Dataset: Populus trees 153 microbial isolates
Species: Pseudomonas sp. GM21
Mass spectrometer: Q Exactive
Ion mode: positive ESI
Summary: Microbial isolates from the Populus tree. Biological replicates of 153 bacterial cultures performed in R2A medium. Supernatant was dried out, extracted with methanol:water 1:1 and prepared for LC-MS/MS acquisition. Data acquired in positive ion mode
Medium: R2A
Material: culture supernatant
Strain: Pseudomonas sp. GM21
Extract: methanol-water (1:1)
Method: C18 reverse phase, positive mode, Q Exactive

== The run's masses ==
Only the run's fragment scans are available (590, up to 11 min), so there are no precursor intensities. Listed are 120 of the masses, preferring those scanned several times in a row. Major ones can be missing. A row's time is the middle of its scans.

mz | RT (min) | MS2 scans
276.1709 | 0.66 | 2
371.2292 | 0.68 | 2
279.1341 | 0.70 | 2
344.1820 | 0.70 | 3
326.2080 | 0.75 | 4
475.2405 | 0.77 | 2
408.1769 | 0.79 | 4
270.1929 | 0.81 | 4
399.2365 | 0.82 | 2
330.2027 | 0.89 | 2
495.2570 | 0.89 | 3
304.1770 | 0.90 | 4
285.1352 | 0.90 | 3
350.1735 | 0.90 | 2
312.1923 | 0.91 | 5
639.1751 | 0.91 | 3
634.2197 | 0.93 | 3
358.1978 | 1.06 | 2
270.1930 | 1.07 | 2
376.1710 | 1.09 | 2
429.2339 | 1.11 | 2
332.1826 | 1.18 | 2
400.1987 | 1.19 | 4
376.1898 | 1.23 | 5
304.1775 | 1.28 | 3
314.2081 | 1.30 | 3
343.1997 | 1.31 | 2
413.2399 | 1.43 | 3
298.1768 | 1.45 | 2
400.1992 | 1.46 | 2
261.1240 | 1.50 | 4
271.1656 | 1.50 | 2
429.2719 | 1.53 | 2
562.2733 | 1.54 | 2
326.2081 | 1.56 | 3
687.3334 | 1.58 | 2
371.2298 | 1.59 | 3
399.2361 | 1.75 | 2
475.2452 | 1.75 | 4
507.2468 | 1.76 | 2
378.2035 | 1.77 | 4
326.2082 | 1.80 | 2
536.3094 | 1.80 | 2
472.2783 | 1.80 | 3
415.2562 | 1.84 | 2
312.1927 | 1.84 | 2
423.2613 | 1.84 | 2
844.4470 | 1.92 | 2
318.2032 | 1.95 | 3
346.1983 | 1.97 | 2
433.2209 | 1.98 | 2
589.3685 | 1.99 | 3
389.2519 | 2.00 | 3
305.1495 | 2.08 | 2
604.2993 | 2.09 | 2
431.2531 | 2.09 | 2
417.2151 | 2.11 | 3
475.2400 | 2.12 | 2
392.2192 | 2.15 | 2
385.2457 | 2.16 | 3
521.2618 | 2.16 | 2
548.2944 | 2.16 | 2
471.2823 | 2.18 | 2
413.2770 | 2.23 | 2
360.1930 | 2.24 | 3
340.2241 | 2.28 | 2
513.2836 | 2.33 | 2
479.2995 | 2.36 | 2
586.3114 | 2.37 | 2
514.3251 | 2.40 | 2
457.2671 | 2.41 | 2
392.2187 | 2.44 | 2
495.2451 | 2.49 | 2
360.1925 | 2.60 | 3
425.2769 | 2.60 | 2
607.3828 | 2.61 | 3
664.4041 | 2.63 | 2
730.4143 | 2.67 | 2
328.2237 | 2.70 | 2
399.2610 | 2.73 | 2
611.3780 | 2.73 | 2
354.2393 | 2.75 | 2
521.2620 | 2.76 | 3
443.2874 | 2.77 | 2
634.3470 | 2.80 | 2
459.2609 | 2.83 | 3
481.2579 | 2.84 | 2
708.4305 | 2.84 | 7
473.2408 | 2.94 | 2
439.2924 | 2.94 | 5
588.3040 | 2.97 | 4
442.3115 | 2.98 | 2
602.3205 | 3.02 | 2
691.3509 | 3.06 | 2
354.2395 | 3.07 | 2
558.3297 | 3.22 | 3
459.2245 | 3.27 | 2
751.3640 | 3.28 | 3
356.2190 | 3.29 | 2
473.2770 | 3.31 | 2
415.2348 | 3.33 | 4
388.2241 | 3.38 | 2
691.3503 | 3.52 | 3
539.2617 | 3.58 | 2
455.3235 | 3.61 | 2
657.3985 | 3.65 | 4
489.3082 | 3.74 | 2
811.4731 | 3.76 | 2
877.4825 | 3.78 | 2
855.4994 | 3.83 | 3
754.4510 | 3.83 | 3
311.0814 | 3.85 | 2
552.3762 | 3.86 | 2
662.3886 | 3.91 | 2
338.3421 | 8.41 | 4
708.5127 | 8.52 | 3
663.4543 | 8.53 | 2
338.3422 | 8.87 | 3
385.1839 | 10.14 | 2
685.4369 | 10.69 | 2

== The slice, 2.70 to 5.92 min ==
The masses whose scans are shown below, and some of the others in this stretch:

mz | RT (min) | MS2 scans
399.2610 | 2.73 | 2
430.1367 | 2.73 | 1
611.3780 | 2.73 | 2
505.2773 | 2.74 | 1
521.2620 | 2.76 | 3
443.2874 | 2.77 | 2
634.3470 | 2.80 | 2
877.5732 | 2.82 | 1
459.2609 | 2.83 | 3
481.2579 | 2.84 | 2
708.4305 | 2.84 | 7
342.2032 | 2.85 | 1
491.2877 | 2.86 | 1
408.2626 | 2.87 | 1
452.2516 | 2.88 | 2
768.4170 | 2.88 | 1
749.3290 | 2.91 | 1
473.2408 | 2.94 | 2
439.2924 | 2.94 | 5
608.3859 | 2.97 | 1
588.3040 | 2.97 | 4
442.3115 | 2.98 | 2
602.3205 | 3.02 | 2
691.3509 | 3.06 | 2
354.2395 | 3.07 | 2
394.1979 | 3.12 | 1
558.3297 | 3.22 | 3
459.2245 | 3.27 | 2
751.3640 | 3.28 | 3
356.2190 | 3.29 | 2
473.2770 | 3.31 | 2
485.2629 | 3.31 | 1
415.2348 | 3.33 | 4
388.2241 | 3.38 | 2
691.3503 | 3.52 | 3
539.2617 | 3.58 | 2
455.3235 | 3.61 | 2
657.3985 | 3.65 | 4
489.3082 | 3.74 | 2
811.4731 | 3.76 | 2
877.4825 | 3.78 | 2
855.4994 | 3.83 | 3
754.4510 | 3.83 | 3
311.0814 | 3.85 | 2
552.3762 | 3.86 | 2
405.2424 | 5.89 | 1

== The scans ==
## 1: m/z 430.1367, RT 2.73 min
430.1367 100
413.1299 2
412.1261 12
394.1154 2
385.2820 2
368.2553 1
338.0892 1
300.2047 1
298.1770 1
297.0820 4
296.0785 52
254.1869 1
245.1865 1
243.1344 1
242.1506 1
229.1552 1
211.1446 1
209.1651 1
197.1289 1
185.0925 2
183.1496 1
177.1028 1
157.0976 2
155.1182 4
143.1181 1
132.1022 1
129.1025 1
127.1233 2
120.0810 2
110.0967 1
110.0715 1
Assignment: [M+H]+ of C19H19N5O7; best candidate, uncertain: O=c1[nH]c(=O)c2nc(-c3c[nH]c4ccccc34)c(=O)n(CC(O)C(O)C(O)CO)c2[nH]1. (p = 0.60). Class: Pteridines and derivatives.
Structure candidates for C19H19N5O7 [M+H]+, most likely first:
O=c1[nH]c(=O)c2nc(-c3c[nH]c4ccccc34)c(=O)n(CC(O)C(O)C(O)CO)c2[nH]1, p=0.60
none of these, p=0.40
Peak formulas, by exact mass:
157.0976 C7H13N2O2+
185.0925 C8H13N2O3+
296.0785 C14H10N5O3+
412.1261 C19H18N5O6+ (H2O lost)
430.1367 C19H20N5O7+ precursor

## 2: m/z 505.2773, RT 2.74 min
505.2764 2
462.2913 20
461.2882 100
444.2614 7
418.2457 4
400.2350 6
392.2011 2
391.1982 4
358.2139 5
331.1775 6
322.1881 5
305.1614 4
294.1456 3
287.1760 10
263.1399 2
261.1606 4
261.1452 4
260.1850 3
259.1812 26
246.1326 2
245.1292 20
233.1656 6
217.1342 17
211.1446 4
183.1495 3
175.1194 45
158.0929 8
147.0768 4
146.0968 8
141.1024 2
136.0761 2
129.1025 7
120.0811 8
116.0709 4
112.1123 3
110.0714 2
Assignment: Tentative composition C24H37N6O6+. (p = 0.76).
Peak formulas, by exact mass:
146.0968 C10H12N+
158.0929 C6H12N3O2+
175.1194 C6H15N4O2+
217.1342 C13H17N2O+
233.1656 C14H21N2O+
245.1292 C14H17N2O2+
259.1812 C16H23N2O+
261.1606 C15H21N2O2+
287.1760 C17H23N2O2+
305.1614 C15H21N4O3+
322.1881 C15H24N5O3+
331.1775 C17H23N4O3+
391.1982 C19H27N4O5+
400.2350 C21H30N5O3+
418.2457 C21H32N5O4+ (C3H5NO2 lost)
444.2614 C23H34N5O4+ (CH3NO2 lost)
461.2882 C23H37N6O4+ (CO2 lost)
505.2764 C24H37N6O6+ precursor

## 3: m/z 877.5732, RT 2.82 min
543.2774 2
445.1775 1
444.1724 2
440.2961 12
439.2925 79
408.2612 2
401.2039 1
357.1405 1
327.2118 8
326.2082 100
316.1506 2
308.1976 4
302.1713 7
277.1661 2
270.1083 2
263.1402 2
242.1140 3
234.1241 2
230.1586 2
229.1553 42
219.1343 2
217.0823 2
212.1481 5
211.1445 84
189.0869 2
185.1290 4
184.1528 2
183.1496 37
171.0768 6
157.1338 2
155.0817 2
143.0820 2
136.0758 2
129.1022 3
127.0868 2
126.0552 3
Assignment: Tentative composition C44H77N8O10+. (p = 0.87).
Peak formulas, by exact mass:
171.0768 C7H11N2O3+
183.1496 C10H19N2O+
185.1290 C9H17N2O2+
211.1445 C11H19N2O2+
229.1553 C11H21N2O3+
302.1713 C13H24N3O5+

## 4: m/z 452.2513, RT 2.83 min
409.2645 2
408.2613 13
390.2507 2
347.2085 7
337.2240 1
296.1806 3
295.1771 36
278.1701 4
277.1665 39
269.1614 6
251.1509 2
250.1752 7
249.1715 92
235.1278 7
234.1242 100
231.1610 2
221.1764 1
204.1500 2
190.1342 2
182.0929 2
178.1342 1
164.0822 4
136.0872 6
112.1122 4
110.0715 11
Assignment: Tentative composition C21H34N5O6+. (p = 0.60).
Peak formulas, by exact mass:
110.0715 C5H8N3+
136.0872 C7H10N3+
164.0822 C8H10N3O+
234.1242 C12H16N3O2+
249.1715 C13H21N4O+
269.1614 C12H21N4O3+
277.1665 C14H21N4O2+
295.1771 C14H23N4O3+
347.2085 C18H27N4O3+
408.2613 C20H34N5O4+ (CO2 lost)

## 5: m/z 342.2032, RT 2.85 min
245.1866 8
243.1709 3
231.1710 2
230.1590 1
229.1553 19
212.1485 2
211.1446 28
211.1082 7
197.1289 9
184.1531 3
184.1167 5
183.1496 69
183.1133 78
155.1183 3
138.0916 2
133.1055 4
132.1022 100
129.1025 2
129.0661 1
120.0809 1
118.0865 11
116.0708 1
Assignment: Ion C16H28N3O5+, likely [M+H]+ of C16H27N3O5; structure open. (p = 0.80).
Peak formulas, by exact mass:
118.0865 C5H12NO2+
132.1022 C6H14NO2+
183.1133 C9H15N2O2+
183.1496 C10H19N2O+
197.1289 C10H17N2O2+
211.1082 C10H15N2O3+
211.1446 C11H19N2O2+
229.1553 C11H21N2O3+
245.1866 C12H25N2O3+ (C4H3NO2 lost)

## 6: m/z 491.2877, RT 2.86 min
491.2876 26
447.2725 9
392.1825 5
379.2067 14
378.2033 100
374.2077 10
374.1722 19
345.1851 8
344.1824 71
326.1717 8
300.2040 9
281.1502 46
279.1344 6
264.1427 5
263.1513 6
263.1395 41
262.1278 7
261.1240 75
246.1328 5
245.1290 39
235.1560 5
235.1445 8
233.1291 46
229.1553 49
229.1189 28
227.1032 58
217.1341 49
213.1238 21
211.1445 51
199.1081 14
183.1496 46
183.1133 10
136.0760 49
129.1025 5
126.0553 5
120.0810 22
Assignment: Ion C25H39N4O6+, likely [M+H]+ of C25H38N4O6; structure open. (p = 0.82).
Peak formulas, by exact mass:
126.0553 C6H8NO2+
136.0760 C8H10NO+
183.1133 C9H15N2O2+
183.1496 C10H19N2O+
199.1081 C9H15N2O3+
211.1445 C11H19N2O2+
213.1238 C10H17N2O3+
217.1341 C13H17N2O+
227.1032 C10H15N2O4+
229.1189 C10H17N2O4+
229.1553 C11H21N2O3+
233.1291 C13H17N2O2+
235.1445 C13H19N2O2+
235.1560 C12H19N4O+
245.1290 C14H17N2O2+
261.1240 C14H17N2O3+
263.1395 C14H19N2O3+
263.1513 C13H19N4O2+
279.1344 C14H19N2O4+
281.1502 C14H21N2O4+
326.1717 C15H24N3O5+
344.1824 C15H26N3O6+
374.1722 C19H24N3O5+
374.2077 C20H28N3O4+
378.2033 C19H28N3O5+
392.1825 C19H26N3O6+ (C6H13N lost)
491.2876 C25H39N4O6+ precursor

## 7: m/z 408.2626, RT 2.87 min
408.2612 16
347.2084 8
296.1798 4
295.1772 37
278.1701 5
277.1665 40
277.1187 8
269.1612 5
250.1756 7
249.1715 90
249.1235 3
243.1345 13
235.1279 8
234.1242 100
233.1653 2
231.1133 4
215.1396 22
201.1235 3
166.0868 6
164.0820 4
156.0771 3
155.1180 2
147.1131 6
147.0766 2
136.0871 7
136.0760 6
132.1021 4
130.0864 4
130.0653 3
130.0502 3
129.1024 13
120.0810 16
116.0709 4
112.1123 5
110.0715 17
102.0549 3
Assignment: Ion C20H34N5O4+, likely [M+H]+ of C20H33N5O4; structure open. (p = 0.85).
Peak formulas, by exact mass:
110.0715 C5H8N3+
112.1123 C7H14N+
116.0709 C5H10NO2+
130.0864 C6H12NO2+
136.0760 C8H10NO+
136.0871 C7H10N3+
147.1131 C6H15N2O2+
166.0868 C9H12NO2+
215.1396 C10H19N2O3+
231.1133 C13H15N2O2+
234.1242 C12H16N3O2+
243.1345 C11H19N2O4+
249.1715 C13H21N4O+
269.1612 C12H21N4O3+
277.1187 C14H17N2O4+
277.1665 C14H21N4O2+
295.1772 C14H23N4O3+
347.2084 C18H27N4O3+ (C2H7NO lost)
408.2612 C20H34N5O4+ precursor

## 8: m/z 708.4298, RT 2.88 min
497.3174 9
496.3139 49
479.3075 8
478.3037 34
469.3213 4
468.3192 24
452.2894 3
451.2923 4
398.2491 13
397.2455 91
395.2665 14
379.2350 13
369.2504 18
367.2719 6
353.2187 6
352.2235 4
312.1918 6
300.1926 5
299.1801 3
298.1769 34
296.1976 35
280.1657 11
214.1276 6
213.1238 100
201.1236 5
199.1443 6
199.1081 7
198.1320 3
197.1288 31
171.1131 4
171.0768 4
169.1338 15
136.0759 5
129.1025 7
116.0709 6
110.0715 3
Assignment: Likely CC(C)C(NC(=O)C(NC(=O)C1CCCN1C(=O)C(N)C(C)O)C(C)C)C(=O)NC(C(=O)N1CCCC1C(=O)N1CCCC1C(=O)O)C(C)C or a close isomer (C34H57N7O9, [M+H]+). (p = 0.80). Class: Polypeptides.
Peak formulas, by exact mass:
116.0709 C5H10NO2+
136.0759 C8H10NO+
169.1338 C9H17N2O+
197.1288 C10H17N2O2+
199.1081 C9H15N2O3+
199.1443 C10H19N2O2+
201.1236 C9H17N2O3+
213.1238 C10H17N2O3+
280.1657 C14H22N3O3+
296.1976 C15H26N3O3+
312.1918 C15H26N3O4+
369.2504 C18H33N4O4+
379.2350 C19H31N4O4+
395.2665 C20H35N4O4+
397.2455 C19H33N4O5+
468.3192 C23H42N5O5+
478.3037 C24H40N5O5+
496.3139 C24H42N5O6+

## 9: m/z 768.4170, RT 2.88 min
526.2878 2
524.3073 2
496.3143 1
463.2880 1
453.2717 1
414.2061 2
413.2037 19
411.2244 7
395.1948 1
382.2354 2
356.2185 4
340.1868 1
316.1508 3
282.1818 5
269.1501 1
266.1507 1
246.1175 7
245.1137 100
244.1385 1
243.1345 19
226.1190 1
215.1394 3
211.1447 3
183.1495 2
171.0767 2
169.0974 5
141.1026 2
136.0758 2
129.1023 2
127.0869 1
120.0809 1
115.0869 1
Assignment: Tentative composition C35H58N7O12+. (p = 0.71).
Peak formulas, by exact mass:
169.0974 C8H13N2O2+
245.1137 C10H17N2O5+
282.1818 C14H24N3O3+

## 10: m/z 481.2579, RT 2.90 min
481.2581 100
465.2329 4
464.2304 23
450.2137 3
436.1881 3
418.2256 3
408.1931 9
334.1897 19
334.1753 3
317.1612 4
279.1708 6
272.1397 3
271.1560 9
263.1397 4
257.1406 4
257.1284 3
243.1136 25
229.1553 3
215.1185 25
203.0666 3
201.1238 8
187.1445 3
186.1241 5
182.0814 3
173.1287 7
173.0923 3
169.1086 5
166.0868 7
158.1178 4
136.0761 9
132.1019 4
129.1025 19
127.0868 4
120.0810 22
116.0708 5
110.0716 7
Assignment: Tentative composition C25H33N6O4+. (p = 0.76).
Peak formulas, by exact mass:
110.0716 C5H8N3+
116.0708 C5H10NO2+
127.0868 C6H11N2O+
132.1019 C6H14NO2+
136.0761 C8H10NO+
158.1178 C8H16NO2+
166.0868 C9H12NO2+
169.1086 C7H13N4O+
173.0923 C7H13N2O3+
173.1287 C8H17N2O2+
182.0814 C9H12NO3+
186.1241 C8H16N3O2+
187.1445 C9H19N2O2+
201.1238 C9H17N2O3+
215.1185 C13H15N2O+
229.1553 C11H21N2O3+
243.1136 C14H15N2O2+
257.1284 C15H17N2O2+
257.1406 C14H17N4O+
263.1397 C14H19N2O3+
271.1560 C15H19N4O+
272.1397 C15H18N3O2+
279.1708 C15H23N2O3+
317.1612 C16H21N4O3+
408.1931 C23H26N3O4+ (C2H7N3 lost)
418.2256 C24H28N5O2+ (CH5NO2 lost)
450.2137 C24H28N5O4+ (CH5N lost)
464.2304 C25H30N5O4+ (NH3 lost)
481.2581 C25H33N6O4+ precursor

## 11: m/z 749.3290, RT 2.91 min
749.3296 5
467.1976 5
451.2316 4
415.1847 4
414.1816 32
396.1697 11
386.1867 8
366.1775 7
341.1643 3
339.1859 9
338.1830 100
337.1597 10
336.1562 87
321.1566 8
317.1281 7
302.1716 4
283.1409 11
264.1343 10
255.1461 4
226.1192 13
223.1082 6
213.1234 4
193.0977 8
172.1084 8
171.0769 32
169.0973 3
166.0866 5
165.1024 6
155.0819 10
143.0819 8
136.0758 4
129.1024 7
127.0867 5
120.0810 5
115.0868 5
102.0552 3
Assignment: Fragments with one fitting formula: 172.1084 C7H14N3O2+, 171.0769 C7H11N2O3+, 166.0866 C9H12NO2+, 165.1024 C9H13N2O+, 155.0819 C7H11N2O2+, 143.0819 C6H11N2O2+, 115.0868 C5H11N2O+.

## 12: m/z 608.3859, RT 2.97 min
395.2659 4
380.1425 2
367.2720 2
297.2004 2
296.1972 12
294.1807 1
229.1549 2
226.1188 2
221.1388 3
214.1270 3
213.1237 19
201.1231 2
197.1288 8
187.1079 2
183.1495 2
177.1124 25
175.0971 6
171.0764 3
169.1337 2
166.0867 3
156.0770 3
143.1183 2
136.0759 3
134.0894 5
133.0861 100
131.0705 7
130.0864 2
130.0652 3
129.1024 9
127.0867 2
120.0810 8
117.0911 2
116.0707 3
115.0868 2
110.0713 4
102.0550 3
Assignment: Likely HO-PEG13-OH, OCCOCCOCCOCCOCCOCCOCCOCCOCCOCCOCCOCCOCCO (C26H54O14, [M+NH4]+). (p = 0.87). Class: Organooxygen compounds.
Structure candidates for C26H54O14 [M+NH4]+, most likely first:
HO-PEG13-OH, OCCOCCOCCOCCOCCOCCOCCOCCOCCOCCOCCOCCOCCO, p=0.87
none of these, p=0.13
Peak formulas, by exact mass:
131.0705 C6H11O3+
133.0861 C6H13O3+
175.0971 C8H15O4+
177.1124 C8H17O4+

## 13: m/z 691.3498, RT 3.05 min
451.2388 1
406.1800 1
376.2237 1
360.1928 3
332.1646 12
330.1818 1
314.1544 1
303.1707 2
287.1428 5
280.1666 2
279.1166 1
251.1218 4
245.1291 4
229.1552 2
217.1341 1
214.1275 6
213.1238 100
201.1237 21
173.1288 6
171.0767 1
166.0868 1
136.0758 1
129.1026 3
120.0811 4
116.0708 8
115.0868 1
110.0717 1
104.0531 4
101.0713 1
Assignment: Tentative composition C33H51N6O8S+. (p = 0.89). Class: Polypeptides.
Peak formulas, by exact mass:
116.0708 C5H10NO2+
173.1288 C8H17N2O2+
201.1237 C9H17N2O3+
213.1238 C10H17N2O3+
245.1291 C14H17N2O2+
251.1218 C13H19N2OS+

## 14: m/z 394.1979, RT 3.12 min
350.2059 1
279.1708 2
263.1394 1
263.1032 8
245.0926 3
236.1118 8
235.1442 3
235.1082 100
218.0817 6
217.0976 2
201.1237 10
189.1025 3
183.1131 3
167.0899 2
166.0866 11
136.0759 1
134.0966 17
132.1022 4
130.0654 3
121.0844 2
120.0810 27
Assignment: Ion C19H28N3O6+, likely [M+H]+ of C19H27N3O6; structure open. (p = 0.99).
Structure candidates for C19H27N3O6 [M+H]+, most likely first:
Asp-Phe-Leu, CC(C)CC(NC(=O)C(Cc1ccccc1)NC(=O)C(N)CC(=O)O)C(=O)O, p=0.11
Asp-Phe-Ile, CCC(C)C(NC(=O)C(Cc1ccccc1)NC(=O)C(N)CC(=O)O)C(=O)O, p=0.08
none of these, p=0.81
Peak formulas, by exact mass:
134.0966 C9H12N+
166.0866 C9H12NO2+
201.1237 C9H17N2O3+
218.0817 C12H12NO3+
235.1082 C12H15N2O3+
263.1032 C13H15N2O4+

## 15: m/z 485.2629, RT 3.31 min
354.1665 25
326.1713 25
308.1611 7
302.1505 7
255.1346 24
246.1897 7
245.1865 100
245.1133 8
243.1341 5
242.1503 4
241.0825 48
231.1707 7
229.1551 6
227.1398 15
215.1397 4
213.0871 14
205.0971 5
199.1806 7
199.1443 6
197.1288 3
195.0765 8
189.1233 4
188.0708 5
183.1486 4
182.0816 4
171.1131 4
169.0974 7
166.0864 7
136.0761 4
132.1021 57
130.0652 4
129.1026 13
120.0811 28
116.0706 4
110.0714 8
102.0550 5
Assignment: Tentative composition C22H37N4O8+. (p = 0.80).
Peak formulas, by exact mass:
102.0550 C4H8NO2+
110.0714 C5H8N3+
116.0706 C5H10NO2+
132.1021 C6H14NO2+
136.0761 C8H10NO+
166.0864 C9H12NO2+
169.0974 C8H13N2O2+
183.1486 C10H19N2O+
188.0708 C11H10NO2+
189.1233 C8H17N2O3+
195.0765 C9H11N2O3+
199.1443 C10H19N2O2+
199.1806 C11H23N2O+
205.0971 C11H13N2O2+
213.0871 C9H13N2O4+
227.1398 C11H19N2O3+
229.1551 C11H21N2O3+
231.1707 C11H23N2O3+
241.0825 C10H13N2O5+
242.1503 C11H20N3O3+
243.1341 C11H19N2O4+
245.1133 C10H17N2O5+
245.1865 C12H25N2O3+
255.1346 C12H19N2O4+
308.1611 C15H22N3O4+
326.1713 C15H24N3O5+
354.1665 C16H24N3O6+

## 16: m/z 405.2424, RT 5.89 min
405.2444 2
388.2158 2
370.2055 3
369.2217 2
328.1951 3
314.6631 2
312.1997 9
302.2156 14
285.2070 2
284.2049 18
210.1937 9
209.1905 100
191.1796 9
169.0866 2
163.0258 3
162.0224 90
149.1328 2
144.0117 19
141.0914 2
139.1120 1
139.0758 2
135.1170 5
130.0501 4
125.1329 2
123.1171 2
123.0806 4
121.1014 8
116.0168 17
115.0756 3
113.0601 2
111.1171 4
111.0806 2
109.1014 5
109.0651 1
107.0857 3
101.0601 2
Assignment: Tentative composition C19H37N2O5S+. (p = 0.69). Class: Carboxylic acids and derivatives.
Structure candidates for C19H36N2O5S [M+H]+, most likely first:
CCCCCCCCCCCC(O)CC(=O)NC(CS)C(=O)NCC(=O)O (in silico), p=0.16
none of these, p=0.84
Peak formulas, by exact mass:
109.1014 C8H13+
116.0168 C4H6NOS+
121.1014 C9H13+
135.1170 C10H15+
144.0117 C5H6NO2S+
162.0224 C5H8NO3S+
191.1796 C14H23+
209.1905 C14H25O+
284.2049 C16H30NOS+
302.2156 C16H32NO2S+
312.1997 C17H30NO2S+ (C2H7NO3 lost)
405.2444 C19H37N2O5S+ precursor

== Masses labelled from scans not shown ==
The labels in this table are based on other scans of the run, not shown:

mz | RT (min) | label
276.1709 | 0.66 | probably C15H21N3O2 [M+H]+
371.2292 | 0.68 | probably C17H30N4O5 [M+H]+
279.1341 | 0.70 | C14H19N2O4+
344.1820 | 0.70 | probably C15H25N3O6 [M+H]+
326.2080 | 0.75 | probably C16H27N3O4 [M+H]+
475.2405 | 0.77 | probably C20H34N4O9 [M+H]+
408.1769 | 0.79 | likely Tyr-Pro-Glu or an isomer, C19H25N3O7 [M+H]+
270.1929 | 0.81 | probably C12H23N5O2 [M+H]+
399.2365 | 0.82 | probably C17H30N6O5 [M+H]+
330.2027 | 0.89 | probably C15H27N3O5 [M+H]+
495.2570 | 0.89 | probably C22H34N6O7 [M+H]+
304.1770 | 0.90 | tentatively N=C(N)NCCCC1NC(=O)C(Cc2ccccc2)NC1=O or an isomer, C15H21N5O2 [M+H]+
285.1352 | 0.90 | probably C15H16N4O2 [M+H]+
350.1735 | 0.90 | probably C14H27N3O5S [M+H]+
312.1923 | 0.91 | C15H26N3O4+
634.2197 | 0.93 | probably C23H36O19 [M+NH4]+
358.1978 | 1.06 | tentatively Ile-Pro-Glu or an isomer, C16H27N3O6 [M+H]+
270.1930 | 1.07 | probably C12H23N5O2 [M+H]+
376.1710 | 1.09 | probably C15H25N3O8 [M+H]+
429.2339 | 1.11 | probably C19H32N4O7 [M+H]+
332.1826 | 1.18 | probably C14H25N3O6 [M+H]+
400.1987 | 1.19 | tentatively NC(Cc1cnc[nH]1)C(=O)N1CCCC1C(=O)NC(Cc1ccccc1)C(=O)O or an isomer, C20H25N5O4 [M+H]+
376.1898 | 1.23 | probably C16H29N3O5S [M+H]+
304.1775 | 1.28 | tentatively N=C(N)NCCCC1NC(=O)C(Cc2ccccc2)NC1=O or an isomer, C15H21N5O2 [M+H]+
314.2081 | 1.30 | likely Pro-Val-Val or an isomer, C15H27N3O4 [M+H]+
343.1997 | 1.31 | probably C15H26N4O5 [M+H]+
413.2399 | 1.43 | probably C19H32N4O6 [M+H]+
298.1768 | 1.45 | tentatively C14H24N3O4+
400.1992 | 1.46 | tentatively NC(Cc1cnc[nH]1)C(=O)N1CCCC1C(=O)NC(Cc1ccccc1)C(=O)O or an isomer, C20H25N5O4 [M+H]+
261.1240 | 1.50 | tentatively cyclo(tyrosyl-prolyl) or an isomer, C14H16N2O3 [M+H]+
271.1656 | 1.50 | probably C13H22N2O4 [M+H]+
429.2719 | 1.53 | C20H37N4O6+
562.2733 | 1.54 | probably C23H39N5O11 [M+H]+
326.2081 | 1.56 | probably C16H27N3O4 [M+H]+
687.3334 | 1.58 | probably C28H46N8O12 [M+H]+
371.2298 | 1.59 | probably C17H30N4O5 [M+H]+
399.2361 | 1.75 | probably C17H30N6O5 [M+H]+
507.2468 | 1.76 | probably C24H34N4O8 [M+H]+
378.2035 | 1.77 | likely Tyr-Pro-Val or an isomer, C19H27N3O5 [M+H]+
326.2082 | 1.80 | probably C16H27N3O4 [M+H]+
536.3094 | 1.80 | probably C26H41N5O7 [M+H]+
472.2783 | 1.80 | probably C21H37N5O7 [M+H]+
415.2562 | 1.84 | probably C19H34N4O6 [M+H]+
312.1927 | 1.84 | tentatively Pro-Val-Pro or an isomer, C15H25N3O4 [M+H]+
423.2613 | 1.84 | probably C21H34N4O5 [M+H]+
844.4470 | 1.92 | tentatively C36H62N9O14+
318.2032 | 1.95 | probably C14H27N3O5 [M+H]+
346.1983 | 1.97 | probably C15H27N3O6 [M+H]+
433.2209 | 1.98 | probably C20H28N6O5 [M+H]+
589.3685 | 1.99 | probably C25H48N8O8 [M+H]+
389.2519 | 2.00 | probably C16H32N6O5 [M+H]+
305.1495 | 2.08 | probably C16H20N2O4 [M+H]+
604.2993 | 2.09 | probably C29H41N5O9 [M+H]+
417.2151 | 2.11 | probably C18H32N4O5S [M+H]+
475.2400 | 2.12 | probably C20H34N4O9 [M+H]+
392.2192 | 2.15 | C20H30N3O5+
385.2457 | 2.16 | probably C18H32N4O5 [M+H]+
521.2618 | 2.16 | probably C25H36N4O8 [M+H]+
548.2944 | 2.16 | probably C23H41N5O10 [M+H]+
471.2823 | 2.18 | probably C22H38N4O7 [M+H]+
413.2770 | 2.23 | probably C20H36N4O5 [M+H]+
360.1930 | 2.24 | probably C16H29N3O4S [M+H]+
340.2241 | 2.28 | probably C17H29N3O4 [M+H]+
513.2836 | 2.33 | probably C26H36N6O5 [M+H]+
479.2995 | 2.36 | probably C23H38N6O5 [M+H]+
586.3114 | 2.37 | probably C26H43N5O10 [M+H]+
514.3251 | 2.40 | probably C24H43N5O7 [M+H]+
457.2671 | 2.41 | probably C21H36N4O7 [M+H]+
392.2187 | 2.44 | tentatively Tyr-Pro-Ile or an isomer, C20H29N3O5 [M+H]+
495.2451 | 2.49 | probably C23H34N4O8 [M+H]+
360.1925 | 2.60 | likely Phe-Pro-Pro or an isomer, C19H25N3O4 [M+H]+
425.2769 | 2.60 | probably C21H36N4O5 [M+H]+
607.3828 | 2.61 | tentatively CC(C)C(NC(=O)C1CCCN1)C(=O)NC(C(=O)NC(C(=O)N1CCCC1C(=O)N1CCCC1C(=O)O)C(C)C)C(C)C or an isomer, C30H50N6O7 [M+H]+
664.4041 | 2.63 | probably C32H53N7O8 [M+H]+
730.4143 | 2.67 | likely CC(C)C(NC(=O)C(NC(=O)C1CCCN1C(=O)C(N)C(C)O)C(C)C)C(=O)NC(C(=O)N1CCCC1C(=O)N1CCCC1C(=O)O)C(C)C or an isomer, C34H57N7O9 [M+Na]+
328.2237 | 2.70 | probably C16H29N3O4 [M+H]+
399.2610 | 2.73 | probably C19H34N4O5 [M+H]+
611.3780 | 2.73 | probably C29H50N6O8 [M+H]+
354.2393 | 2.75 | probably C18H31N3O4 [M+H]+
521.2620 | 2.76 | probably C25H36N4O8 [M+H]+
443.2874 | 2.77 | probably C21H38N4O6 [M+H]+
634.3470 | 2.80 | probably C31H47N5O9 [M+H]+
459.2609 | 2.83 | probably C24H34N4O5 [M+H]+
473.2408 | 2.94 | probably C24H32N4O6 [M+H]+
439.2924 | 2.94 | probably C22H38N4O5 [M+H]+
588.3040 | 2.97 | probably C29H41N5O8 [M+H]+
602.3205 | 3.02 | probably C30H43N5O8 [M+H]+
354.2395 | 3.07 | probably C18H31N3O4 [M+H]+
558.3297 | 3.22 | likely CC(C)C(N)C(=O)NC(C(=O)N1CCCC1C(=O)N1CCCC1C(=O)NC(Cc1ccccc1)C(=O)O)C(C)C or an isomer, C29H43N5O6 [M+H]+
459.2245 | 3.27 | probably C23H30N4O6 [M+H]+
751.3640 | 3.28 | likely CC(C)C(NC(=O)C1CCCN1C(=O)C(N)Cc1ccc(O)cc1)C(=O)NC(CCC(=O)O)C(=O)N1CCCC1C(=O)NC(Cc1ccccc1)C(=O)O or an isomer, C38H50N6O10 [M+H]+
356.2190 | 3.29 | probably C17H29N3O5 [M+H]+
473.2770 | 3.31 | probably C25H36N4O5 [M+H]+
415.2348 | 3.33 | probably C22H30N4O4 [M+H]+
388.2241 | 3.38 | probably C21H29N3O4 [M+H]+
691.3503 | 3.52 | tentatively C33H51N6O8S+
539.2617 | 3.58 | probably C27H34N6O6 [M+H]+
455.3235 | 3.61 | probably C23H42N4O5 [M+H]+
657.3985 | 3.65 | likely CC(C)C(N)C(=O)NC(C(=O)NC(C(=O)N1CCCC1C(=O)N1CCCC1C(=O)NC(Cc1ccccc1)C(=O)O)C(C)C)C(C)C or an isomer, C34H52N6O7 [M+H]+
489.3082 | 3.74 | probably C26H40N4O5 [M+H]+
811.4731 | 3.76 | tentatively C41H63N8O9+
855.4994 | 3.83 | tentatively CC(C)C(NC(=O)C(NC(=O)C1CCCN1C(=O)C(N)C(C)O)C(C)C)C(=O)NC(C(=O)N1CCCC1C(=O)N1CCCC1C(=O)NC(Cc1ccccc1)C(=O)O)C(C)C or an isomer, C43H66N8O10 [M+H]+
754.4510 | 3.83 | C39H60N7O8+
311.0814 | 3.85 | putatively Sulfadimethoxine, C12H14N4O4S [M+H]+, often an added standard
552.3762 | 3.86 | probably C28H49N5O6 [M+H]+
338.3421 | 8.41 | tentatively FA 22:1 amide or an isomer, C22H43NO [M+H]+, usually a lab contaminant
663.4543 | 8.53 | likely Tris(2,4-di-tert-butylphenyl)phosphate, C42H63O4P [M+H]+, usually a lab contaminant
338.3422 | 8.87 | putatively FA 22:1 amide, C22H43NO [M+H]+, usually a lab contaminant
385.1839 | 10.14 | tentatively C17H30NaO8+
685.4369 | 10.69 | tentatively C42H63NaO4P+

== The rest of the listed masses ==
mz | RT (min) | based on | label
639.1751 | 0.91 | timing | probably [M+Na]+ of the molecule that gives 634.2197 (C23H36O19)
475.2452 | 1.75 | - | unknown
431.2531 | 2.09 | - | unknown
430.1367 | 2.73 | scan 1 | tentatively O=c1[nH]c(=O)c2nc(-c3c[nH]c4ccccc34)c(=O)n(CC(O)C(O)C(O)CO)c2[nH]1, C19H19N5O7 [M+H]+
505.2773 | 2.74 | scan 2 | tentatively C24H37N6O6+
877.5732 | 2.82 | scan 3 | tentatively C44H77N8O10+
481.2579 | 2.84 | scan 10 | tentatively C25H33N6O4+
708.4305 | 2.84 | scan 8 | likely CC(C)C(NC(=O)C(NC(=O)C1CCCN1C(=O)C(N)C(C)O)C(C)C)C(=O)NC(C(=O)N1CCCC1C(=O)N1CCCC1C(=O)O)C(C)C or an isomer, C34H57N7O9 [M+H]+
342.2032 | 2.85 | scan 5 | probably C16H27N3O5 [M+H]+
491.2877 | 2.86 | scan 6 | probably C25H38N4O6 [M+H]+
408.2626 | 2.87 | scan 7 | probably C20H33N5O4 [M+H]+
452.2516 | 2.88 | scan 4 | tentatively C21H34N5O6+
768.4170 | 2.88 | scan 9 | tentatively C35H58N7O12+
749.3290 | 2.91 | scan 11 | unknown
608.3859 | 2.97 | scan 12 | likely HO-PEG13-OH, C26H54O14 [M+NH4]+, usually a lab contaminant
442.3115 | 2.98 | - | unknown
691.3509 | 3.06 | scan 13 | tentatively C33H51N6O8S+
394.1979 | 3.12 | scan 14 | probably C19H27N3O6 [M+H]+
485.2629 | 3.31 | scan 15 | tentatively C22H37N4O8+
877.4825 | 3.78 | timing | probably [M+Na]+ of the molecule that gives 855.4994 (C43H66N8O10)
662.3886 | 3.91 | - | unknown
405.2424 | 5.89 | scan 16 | tentatively C19H37N2O5S+
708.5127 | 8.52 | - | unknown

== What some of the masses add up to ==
- At 0.93 min, 2 masses probably come from one molecule, C23H36O19: 634.2197 [M+NH4]+ and 639.1751 [M+Na]+.
- At 3.83 min, 2 masses probably come from one molecule, tentatively CC(C)C(NC(=O)C(NC(=O)C1CCCN1C(=O)C(N)C(C)O)C(C)C)C(=O)NC(C(=O)N1CCCC1C(=O)N1CCCC1C(=O)NC(Cc1ccccc1)C(=O)O)C(C)C or an isomer (C43H66N8O10): 855.4994 [M+H]+ and 877.4825 [M+Na]+.